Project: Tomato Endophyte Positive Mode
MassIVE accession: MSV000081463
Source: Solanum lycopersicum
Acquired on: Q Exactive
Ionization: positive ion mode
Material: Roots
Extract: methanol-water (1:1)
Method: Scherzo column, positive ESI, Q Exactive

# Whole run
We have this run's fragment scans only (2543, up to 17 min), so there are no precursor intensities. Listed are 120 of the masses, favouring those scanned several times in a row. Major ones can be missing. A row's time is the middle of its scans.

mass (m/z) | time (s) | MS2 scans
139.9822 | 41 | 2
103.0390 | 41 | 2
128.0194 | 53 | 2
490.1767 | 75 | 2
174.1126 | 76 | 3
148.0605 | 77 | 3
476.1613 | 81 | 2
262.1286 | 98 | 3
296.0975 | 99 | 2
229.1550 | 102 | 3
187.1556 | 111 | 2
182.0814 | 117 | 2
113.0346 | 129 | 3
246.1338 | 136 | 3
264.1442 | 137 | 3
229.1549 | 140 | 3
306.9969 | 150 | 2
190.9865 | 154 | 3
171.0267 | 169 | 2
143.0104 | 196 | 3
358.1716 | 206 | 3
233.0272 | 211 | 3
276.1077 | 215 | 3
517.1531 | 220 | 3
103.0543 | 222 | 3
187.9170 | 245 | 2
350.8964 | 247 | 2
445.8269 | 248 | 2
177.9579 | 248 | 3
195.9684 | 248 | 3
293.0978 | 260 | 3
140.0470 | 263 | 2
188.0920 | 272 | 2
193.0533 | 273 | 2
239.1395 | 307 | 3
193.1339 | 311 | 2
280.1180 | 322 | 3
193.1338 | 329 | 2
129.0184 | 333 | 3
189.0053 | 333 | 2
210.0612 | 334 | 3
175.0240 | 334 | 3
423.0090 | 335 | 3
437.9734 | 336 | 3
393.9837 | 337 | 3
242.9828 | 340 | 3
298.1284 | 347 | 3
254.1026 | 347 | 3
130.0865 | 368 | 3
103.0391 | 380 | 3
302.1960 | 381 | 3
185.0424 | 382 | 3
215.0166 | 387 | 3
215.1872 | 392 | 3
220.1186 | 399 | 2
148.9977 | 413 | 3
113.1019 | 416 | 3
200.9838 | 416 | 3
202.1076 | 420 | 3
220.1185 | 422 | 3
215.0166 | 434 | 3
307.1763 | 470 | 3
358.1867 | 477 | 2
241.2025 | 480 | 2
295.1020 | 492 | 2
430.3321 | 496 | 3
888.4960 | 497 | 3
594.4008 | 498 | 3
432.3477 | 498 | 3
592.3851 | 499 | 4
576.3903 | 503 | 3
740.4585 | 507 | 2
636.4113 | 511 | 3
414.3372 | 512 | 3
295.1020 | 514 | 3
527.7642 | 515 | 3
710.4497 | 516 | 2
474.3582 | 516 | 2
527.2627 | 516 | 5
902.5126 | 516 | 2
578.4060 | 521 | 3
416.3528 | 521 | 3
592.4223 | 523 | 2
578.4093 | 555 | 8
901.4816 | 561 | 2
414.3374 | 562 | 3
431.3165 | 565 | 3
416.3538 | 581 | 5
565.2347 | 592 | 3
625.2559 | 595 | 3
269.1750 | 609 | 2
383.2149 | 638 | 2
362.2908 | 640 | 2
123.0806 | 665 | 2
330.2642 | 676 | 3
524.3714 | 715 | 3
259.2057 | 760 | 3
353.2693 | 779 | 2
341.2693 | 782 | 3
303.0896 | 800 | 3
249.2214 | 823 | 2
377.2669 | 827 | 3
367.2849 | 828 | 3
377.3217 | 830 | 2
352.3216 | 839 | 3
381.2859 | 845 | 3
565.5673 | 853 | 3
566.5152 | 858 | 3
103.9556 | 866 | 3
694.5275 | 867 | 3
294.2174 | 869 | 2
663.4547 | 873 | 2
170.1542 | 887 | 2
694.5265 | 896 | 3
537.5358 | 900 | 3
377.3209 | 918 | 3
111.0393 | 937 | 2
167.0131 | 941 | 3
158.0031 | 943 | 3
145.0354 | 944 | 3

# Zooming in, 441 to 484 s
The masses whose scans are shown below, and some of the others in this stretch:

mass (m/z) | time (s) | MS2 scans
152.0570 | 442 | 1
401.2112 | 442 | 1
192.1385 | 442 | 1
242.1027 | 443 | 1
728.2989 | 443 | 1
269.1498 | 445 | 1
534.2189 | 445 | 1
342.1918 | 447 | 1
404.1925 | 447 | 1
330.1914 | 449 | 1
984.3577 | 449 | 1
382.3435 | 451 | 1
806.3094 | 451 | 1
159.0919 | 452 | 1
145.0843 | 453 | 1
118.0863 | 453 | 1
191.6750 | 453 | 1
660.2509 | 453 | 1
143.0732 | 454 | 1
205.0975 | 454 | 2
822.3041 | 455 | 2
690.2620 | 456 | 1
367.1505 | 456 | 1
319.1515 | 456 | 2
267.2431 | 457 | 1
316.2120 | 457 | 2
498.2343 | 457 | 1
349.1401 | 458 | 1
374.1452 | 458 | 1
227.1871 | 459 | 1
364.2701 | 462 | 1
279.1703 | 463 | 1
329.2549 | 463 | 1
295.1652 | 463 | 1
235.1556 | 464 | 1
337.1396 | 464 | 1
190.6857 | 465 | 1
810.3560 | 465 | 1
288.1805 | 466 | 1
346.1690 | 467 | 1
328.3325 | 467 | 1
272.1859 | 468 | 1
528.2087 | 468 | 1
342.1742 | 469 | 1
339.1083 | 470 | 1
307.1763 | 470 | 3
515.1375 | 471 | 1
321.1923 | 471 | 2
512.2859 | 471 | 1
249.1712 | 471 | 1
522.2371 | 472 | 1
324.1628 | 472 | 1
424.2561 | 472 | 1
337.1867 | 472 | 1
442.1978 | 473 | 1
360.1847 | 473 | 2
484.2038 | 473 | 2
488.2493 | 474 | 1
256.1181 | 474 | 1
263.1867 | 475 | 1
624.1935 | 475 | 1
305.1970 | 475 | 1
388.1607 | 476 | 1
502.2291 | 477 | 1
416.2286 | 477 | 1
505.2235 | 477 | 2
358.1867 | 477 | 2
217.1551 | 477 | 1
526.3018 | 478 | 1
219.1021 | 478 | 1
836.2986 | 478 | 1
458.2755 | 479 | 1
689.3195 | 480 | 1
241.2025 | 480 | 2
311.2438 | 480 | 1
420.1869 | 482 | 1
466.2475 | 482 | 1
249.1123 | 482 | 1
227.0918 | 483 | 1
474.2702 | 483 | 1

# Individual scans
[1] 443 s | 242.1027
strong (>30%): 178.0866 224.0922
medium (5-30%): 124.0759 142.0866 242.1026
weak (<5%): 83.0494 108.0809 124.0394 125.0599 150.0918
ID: Assigned ions: 224.0922 C11H14NO4+, 178.0866 C10H12NO2+. Likely formula C11H15NO5 ([M+H]+, ion C11H16NO5+).
Possible structures for C11H15NO5 [M+H]+ (probability): 0.16 CC(C)C(NC=C1C(=O)CCOC1=O)C(=O)O; 0.04 CC(C)C(NC(=O)c1ccc(CO)o1)C(=O)O (in silico); 0.80 other

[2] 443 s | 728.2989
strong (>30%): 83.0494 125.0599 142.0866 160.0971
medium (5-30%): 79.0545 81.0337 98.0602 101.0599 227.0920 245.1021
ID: Ranked ion formulas (unconfirmed): C30H50NO19+ 0.88. If C30H50NO19+: assigned ions: 160.0971 C7H14NO3+, 125.0599 C7H9O2+.

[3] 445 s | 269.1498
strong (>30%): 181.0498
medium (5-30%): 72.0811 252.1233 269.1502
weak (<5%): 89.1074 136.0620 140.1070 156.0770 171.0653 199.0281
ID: Assigned product ions: 252.1233 C13H18NO4+, 181.0498 C9H9O4+, 171.0653 C8H11O4+, 72.0811 C4H10N+. Likely formula C13H20N2O4 ([M+H]+, ion C13H21N2O4+). Class: Benzene and substituted derivatives.
Possible structures for C13H20N2O4 [M+H]+ (probability): 0.21 COc1cc(C(=O)NCCCCN)cc(OC)c1O (in silico); 0.79 other

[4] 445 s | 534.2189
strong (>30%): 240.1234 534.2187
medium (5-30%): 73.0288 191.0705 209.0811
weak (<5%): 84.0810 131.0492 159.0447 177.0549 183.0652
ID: Fragments: 240.1234 C12H18NO4+, 209.0811 C11H13O4+, 191.0705 C11H11O3+, 177.0549 C10H9O3+, 159.0447 C10H7O2+, 73.0288 C3H5O2+. Formula only (level 4): ion C23H36NO13+; adduct uncertain.

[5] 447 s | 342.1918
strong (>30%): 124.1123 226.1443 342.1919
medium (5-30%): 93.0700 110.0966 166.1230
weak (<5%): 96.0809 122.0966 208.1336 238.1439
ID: Peaks explained: 226.1443 C12H20NO3+, 166.1230 C10H16NO+, 124.1123 C8H14N+. The ion is best explained as C17H28NO6+.

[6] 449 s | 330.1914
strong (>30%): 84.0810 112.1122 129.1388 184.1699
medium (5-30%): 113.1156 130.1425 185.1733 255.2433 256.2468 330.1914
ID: Peaks explained: 112.1122 C7H14N+, 84.0810 C5H10N+. Ion formula C16H28NO6+; adduct and structure open.

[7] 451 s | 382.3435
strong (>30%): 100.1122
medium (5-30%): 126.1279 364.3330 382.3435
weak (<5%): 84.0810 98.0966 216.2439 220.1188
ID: Assigned ions: 364.3330 C22H42N3O+, 126.1279 C8H16N+, 100.1122 C6H14N+. Likely formula C22H43N3O2 ([M+H]+, ion C22H44N3O2+).

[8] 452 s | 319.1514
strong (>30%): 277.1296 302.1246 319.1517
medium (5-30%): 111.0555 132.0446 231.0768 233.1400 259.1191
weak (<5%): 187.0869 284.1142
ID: Ranked ion formulas (unconfirmed): C14H19N6O3+ 0.68; C13H23N2O7+ 0.31. Top candidate: [M+H]+ of C14H18N6O3. If C14H19N6O3+: peaks explained: 302.1246 C14H16N5O3+, 277.1296 C13H17N4O3+, 259.1191 C13H15N4O2+, 231.0768 C12H11N2O3+. Precursor loses NH3 to 302.1246.

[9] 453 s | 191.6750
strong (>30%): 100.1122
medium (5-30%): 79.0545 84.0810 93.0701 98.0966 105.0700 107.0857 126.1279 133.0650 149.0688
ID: Unassigned.

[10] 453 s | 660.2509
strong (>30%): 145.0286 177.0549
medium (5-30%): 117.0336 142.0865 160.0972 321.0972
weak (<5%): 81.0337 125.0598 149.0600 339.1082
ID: Assigned product ions: 177.0549 C10H9O3+, 145.0286 C9H5O2+, 142.0865 C7H12NO2+. Tentative composition C29H42NO16+.

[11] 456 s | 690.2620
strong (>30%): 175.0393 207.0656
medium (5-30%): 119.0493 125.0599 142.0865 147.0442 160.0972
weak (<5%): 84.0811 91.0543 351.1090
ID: Fragment formulas: 207.0656 C11H11O4+, 175.0393 C10H7O3+. Precursor ion composition C30H44NO17+; no structure assigned.

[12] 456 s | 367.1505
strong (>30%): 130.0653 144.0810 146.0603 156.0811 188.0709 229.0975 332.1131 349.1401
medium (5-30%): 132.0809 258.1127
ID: Fragment formulas: 332.1131 C17H18NO6+, 229.0975 C13H13N2O2+, 188.0709 C11H10NO2+, 156.0811 C11H10N+, 146.0603 C9H8NO+, 144.0810 C10H10N+. [M+H]+, C17H22N2O7, C(c1cn(C2OC(CO)C(O)C(O)C2O)c2ccccc12)C(N)C(=O)O, 1-beta-D-Glucopyranosyl-L-tryptophan [level 2] A positional isomer or stereoisomer could give the same spectrum. Belongs to Nucleosides, nucleotides, and analogues / Nucleoside and nucleotide analogues.

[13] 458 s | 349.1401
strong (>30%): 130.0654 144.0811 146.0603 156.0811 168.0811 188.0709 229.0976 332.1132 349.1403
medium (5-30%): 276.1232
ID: Appears at about the same time as scan 12, and the two masses fit one molecule, C17H22N2O7, as [M+H]+ there and [M+H-H2O]+ here. The ion is then C17H21N2O6+.

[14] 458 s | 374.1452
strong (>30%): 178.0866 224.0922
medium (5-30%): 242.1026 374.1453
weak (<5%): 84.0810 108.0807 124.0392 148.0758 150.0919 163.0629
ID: Fragment formulas: 242.1026 C11H16NO5+, 224.0922 C11H14NO4+, 178.0866 C10H12NO2+. Ion formula C16H24NO9+; adduct and structure open.

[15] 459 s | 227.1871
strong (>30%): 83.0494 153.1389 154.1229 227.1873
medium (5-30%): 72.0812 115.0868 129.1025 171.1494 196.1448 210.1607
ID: Fragment formulas: 210.1607 C11H20N3O+, 171.1494 C9H19N2O+, 154.1229 C9H16NO+, 153.1389 C9H17N2+, 129.1025 C6H13N2O+, 83.0494 C5H7O+. Likely formula C11H22N4O ([M+H]+, ion C11H23N4O+).
Possible structures for C11H22N4O [M+H]+ (probability): 0.07 CC=C(C)C(=O)NCCCCNC(=N)NC (in silico); 0.05 CNC(=N)NCCCCNC(=O)C=C(C)C (in silico); 0.88 other

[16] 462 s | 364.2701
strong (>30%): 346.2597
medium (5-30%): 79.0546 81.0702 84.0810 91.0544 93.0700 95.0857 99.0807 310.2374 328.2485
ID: Assigned ions: 346.2597 C18H36NO5+, 328.2485 C18H34NO4+, 84.0810 C5H10N+, 81.0702 C6H9+. Likely formula C18H37NO6 ([M+H]+, ion C18H38NO6+).

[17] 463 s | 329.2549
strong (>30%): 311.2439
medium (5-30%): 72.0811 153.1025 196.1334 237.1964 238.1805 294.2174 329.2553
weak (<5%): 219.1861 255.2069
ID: Fragments: 311.2439 C16H31N4O2+, 238.1805 C14H24NO2+. Tentative composition C16H33N4O3+.

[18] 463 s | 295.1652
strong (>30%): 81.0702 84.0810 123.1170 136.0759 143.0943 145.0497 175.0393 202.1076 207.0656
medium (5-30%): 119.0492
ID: Fragment formulas: 207.0656 C11H11O4+, 202.1076 C9H16NO4+. Tentative composition C15H23N2O4+.

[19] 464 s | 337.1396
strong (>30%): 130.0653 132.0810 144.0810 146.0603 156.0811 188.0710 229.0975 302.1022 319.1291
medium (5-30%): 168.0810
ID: Assigned ions: 188.0710 C11H10NO2+, 146.0603 C9H8NO+. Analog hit: 1-beta-D-Glucopyranosyl-L-tryptophan | NC(Cc1cn(C2OC(CO)C(O)C(O)C2O)c2ccccc12)C(=O)O | [M+H]+ | delta -30.0106 | -CH2O. Ion C16H21N2O6+, neutral C16H20N2O6. The scaffold is a hypothesis.

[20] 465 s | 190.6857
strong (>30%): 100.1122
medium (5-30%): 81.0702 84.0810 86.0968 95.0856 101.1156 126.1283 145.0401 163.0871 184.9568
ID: No annotation.

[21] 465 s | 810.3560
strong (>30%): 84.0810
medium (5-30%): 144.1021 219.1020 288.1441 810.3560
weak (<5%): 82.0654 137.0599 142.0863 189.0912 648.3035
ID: Low-mass fragments fit 144.1021 C7H14NO2+, 84.0810 C5H10N+. Commonly read as 84.0810 (lysine or pipecolate immonium), though other structures fit.

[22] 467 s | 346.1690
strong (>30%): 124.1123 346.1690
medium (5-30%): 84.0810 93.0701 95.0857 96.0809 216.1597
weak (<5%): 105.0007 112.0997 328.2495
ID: Ranked ion formulas (unconfirmed): C16H28NO5S+ 0.73. Top candidate: [M+H]+ of C16H27NO5S. If C16H28NO5S+: fragment formulas: 124.1123 C8H14N+, 96.0809 C6H10N+, 95.0857 C7H11+, 93.0701 C7H9+.

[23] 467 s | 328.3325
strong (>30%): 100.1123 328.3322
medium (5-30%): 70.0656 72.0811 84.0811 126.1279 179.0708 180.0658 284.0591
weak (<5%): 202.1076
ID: Ranked ion formulas (unconfirmed): C19H42N3O+ 0.29. Low-mass fragments fit 126.1279 C8H16N+, 100.1123 C6H14N+, 84.0811 C5H10N+, 72.0811 C4H10N+, 70.0656 C4H8N+. Commonly read as 84.0811 (lysine or pipecolate immonium), though other structures fit.

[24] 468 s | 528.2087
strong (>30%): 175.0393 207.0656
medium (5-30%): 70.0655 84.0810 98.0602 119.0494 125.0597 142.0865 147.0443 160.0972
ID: Fragments: 207.0656 C11H11O4+, 175.0393 C10H7O3+, 142.0865 C7H12NO2+. Ion formula C24H34NO12+; adduct and structure open.

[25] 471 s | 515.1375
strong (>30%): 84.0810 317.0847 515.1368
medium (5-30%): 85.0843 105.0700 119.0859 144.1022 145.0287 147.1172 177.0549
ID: Low-mass fragments fit 147.1172 C11H15+, 144.1022 C7H14NO2+, 119.0859 C9H11+, 105.0700 C8H9+, 84.0810 C5H10N+. Commonly read as 84.0810 (lysine or pipecolate immonium), though other structures fit.

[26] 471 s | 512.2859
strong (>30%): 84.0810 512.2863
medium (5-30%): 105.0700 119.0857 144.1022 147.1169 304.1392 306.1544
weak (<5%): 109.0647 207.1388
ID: Fragment formulas: 306.1544 C13H24NO7+, 147.1169 C11H15+, 144.1022 C7H14NO2+, 119.0857 C9H11+, 105.0700 C8H9+, 84.0810 C5H10N+. Tentative composition C26H42NO9+.

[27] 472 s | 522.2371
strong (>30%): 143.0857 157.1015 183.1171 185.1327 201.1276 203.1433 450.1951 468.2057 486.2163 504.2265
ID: Fragment formulas: 486.2163 C23H36NO8S+, 450.1951 C23H32NO6S+, 201.1276 C14H17O+, 143.0857 C11H11+. Tentative composition C23H40NO10S+.

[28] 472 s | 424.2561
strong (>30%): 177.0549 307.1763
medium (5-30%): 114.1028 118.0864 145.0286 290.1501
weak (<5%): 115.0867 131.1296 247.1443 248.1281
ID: Low-mass fragments fit 118.0864 C5H12NO2+, 114.1028 C5H12N3+.

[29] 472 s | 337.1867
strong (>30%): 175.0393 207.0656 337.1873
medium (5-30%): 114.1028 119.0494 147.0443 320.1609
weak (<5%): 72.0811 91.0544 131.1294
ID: Assigned product ions: 207.0656 C11H11O4+, 175.0393 C10H7O3+, 147.0443 C9H7O2+, 119.0494 C8H7O+. Tentatively Sinapoylagmatine, COc1cc(C=CC(=O)NCCCCN=C(N)N)cc(OC)c1O (C16H24N4O4, [M+H]+). Class: Cinnamic acids and derivatives.
Possible structures for C16H24N4O4 [M+H]+ (probability): 0.65 Sinapoylagmatine, COc1cc(C=CC(=O)NCCCCN=C(N)N)cc(OC)c1O; 0.35 other

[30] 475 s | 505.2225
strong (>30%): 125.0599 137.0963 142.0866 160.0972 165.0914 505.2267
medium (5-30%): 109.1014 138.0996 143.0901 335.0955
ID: Assigned ions: 137.0963 C9H13O+, 125.0599 C7H9O2+. Likely formula C21H38O12 ([M+Na]+, ion C21H38NaO12+).

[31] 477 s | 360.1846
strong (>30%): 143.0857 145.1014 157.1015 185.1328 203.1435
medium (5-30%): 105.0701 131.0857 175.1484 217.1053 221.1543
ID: Assigned ions: 203.1435 C14H19O+, 185.1328 C14H17+. Tentative composition C17H30NO5S+.

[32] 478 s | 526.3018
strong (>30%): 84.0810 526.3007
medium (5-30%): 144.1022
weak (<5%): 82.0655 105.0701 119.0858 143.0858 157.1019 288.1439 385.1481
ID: Ranked ion formulas (unconfirmed): C27H44NO9+ 0.88. Low-mass fragments fit 144.1022 C7H14NO2+, 84.0810 C5H10N+. Commonly read as 84.0810 (lysine or pipecolate immonium), though other structures fit.

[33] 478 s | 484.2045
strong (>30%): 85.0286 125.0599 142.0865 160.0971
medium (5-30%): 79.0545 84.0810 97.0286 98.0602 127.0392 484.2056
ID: Fragments: 160.0971 C7H14NO3+, 142.0865 C7H12NO2+, 125.0599 C7H9O2+, 85.0286 C4H5O2+. Likely formula C19H33NO13 ([M+H]+, ion C19H34NO13+).

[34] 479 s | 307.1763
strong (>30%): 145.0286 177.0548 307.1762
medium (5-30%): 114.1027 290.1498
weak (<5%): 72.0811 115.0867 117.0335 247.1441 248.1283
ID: Peaks explained: 177.0548 C10H9O3+, 145.0286 C9H5O2+, 114.1027 C5H12N3+, 72.0811 C4H10N+. Feruloyl agmatine, C15H22N4O3, [M+H]+, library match (level 2). SMILES COc1cc(C=CC(=O)NCCCCN=C(N)N)ccc1O Isomers are not excluded. (Cinnamic acids and derivatives)

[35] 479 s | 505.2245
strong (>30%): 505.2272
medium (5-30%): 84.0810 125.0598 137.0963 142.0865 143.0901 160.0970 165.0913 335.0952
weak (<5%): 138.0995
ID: Low-mass fragments fit 160.0970 C7H14NO3+, 142.0865 C7H12NO2+, 137.0963 C9H13O+, 125.0598 C7H9O2+, 84.0810 C5H10N+. Commonly read as 84.0810 (lysine or pipecolate immonium), though other structures fit.

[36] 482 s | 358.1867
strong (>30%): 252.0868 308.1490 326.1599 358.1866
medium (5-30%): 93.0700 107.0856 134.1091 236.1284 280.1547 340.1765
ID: Tentative composition C17H28NO7+. A better scan would help confirm this.

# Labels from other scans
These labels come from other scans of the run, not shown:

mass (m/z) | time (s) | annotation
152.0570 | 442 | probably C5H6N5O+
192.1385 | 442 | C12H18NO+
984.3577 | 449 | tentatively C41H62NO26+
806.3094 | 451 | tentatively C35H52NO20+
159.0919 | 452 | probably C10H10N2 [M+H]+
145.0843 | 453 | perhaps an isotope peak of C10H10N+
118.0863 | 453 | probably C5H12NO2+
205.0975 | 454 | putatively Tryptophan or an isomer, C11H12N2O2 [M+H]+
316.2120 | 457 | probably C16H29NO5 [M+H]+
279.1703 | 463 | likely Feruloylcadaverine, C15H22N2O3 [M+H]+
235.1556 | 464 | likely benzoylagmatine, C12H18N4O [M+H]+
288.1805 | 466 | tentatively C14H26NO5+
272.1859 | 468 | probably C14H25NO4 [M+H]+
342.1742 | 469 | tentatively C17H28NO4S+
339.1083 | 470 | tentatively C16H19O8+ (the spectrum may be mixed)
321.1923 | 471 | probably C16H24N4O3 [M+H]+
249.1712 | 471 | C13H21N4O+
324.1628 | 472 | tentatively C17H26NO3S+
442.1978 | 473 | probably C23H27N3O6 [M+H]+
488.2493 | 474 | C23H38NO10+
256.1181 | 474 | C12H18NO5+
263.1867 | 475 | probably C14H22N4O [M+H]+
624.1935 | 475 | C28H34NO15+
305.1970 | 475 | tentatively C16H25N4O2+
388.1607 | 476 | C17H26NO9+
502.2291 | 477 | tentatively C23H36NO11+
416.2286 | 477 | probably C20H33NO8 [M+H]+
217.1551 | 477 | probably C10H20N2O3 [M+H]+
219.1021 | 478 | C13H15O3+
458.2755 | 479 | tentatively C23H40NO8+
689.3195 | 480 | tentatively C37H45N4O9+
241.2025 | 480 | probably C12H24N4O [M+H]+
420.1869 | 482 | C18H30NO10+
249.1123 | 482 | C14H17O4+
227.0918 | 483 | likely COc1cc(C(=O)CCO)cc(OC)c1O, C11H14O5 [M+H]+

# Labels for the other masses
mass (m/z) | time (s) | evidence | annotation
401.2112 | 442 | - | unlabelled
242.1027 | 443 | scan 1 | probably C11H15NO5 [M+H]+
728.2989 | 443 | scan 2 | unlabelled
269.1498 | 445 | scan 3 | probably C13H20N2O4 [M+H]+
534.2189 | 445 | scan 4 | C23H36NO13+
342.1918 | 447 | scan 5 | C17H28NO6+
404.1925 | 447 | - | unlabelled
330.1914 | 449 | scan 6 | C16H28NO6+
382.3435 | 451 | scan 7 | probably C22H43N3O2 [M+H]+
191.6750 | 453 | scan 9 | unlabelled
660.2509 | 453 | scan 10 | tentatively C29H42NO16+
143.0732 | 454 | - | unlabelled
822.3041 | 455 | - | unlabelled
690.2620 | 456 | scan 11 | C30H44NO17+
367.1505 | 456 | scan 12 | putatively 1-beta-D-Glucopyranosyl-L-tryptophan, C17H22N2O7 [M+H]+
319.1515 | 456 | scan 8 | unlabelled
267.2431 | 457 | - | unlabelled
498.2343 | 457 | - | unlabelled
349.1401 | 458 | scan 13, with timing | probably [M+H-H2O]+ of the molecule that gives 367.1505 (putatively 1-beta-D-Glucopyranosyl-L-tryptophan)
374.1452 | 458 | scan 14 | C16H24NO9+
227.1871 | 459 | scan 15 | probably C11H22N4O [M+H]+
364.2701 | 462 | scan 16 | probably C18H37NO6 [M+H]+
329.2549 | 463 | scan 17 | tentatively C16H33N4O3+
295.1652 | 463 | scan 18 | tentatively C15H23N2O4+
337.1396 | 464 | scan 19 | probably C16H20N2O6 [M+H]+
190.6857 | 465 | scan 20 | unlabelled
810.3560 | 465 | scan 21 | unlabelled
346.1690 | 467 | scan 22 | unlabelled
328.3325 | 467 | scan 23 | unlabelled
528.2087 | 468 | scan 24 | C24H34NO12+
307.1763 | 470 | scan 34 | putatively Feruloyl agmatine, C15H22N4O3 [M+H]+
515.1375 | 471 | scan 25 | unlabelled
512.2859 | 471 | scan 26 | tentatively C26H42NO9+
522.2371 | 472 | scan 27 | tentatively C23H40NO10S+
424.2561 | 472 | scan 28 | unlabelled
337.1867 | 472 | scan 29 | tentatively Sinapoylagmatine, C16H24N4O4 [M+H]+
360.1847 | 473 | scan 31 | tentatively C17H30NO5S+
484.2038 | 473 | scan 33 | probably C19H33NO13 [M+H]+
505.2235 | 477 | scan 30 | probably C21H38O12 [M+Na]+
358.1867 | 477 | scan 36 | tentatively C17H28NO7+
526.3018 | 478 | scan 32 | unlabelled
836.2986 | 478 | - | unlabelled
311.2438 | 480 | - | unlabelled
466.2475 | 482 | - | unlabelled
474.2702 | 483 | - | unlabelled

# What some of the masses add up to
- At 456 s, 2 masses probably come from one molecule, putatively 1-beta-D-Glucopyranosyl-L-tryptophan (C17H22N2O7): 367.1505 [M+H]+ and 349.1401 [M+H-H2O]+.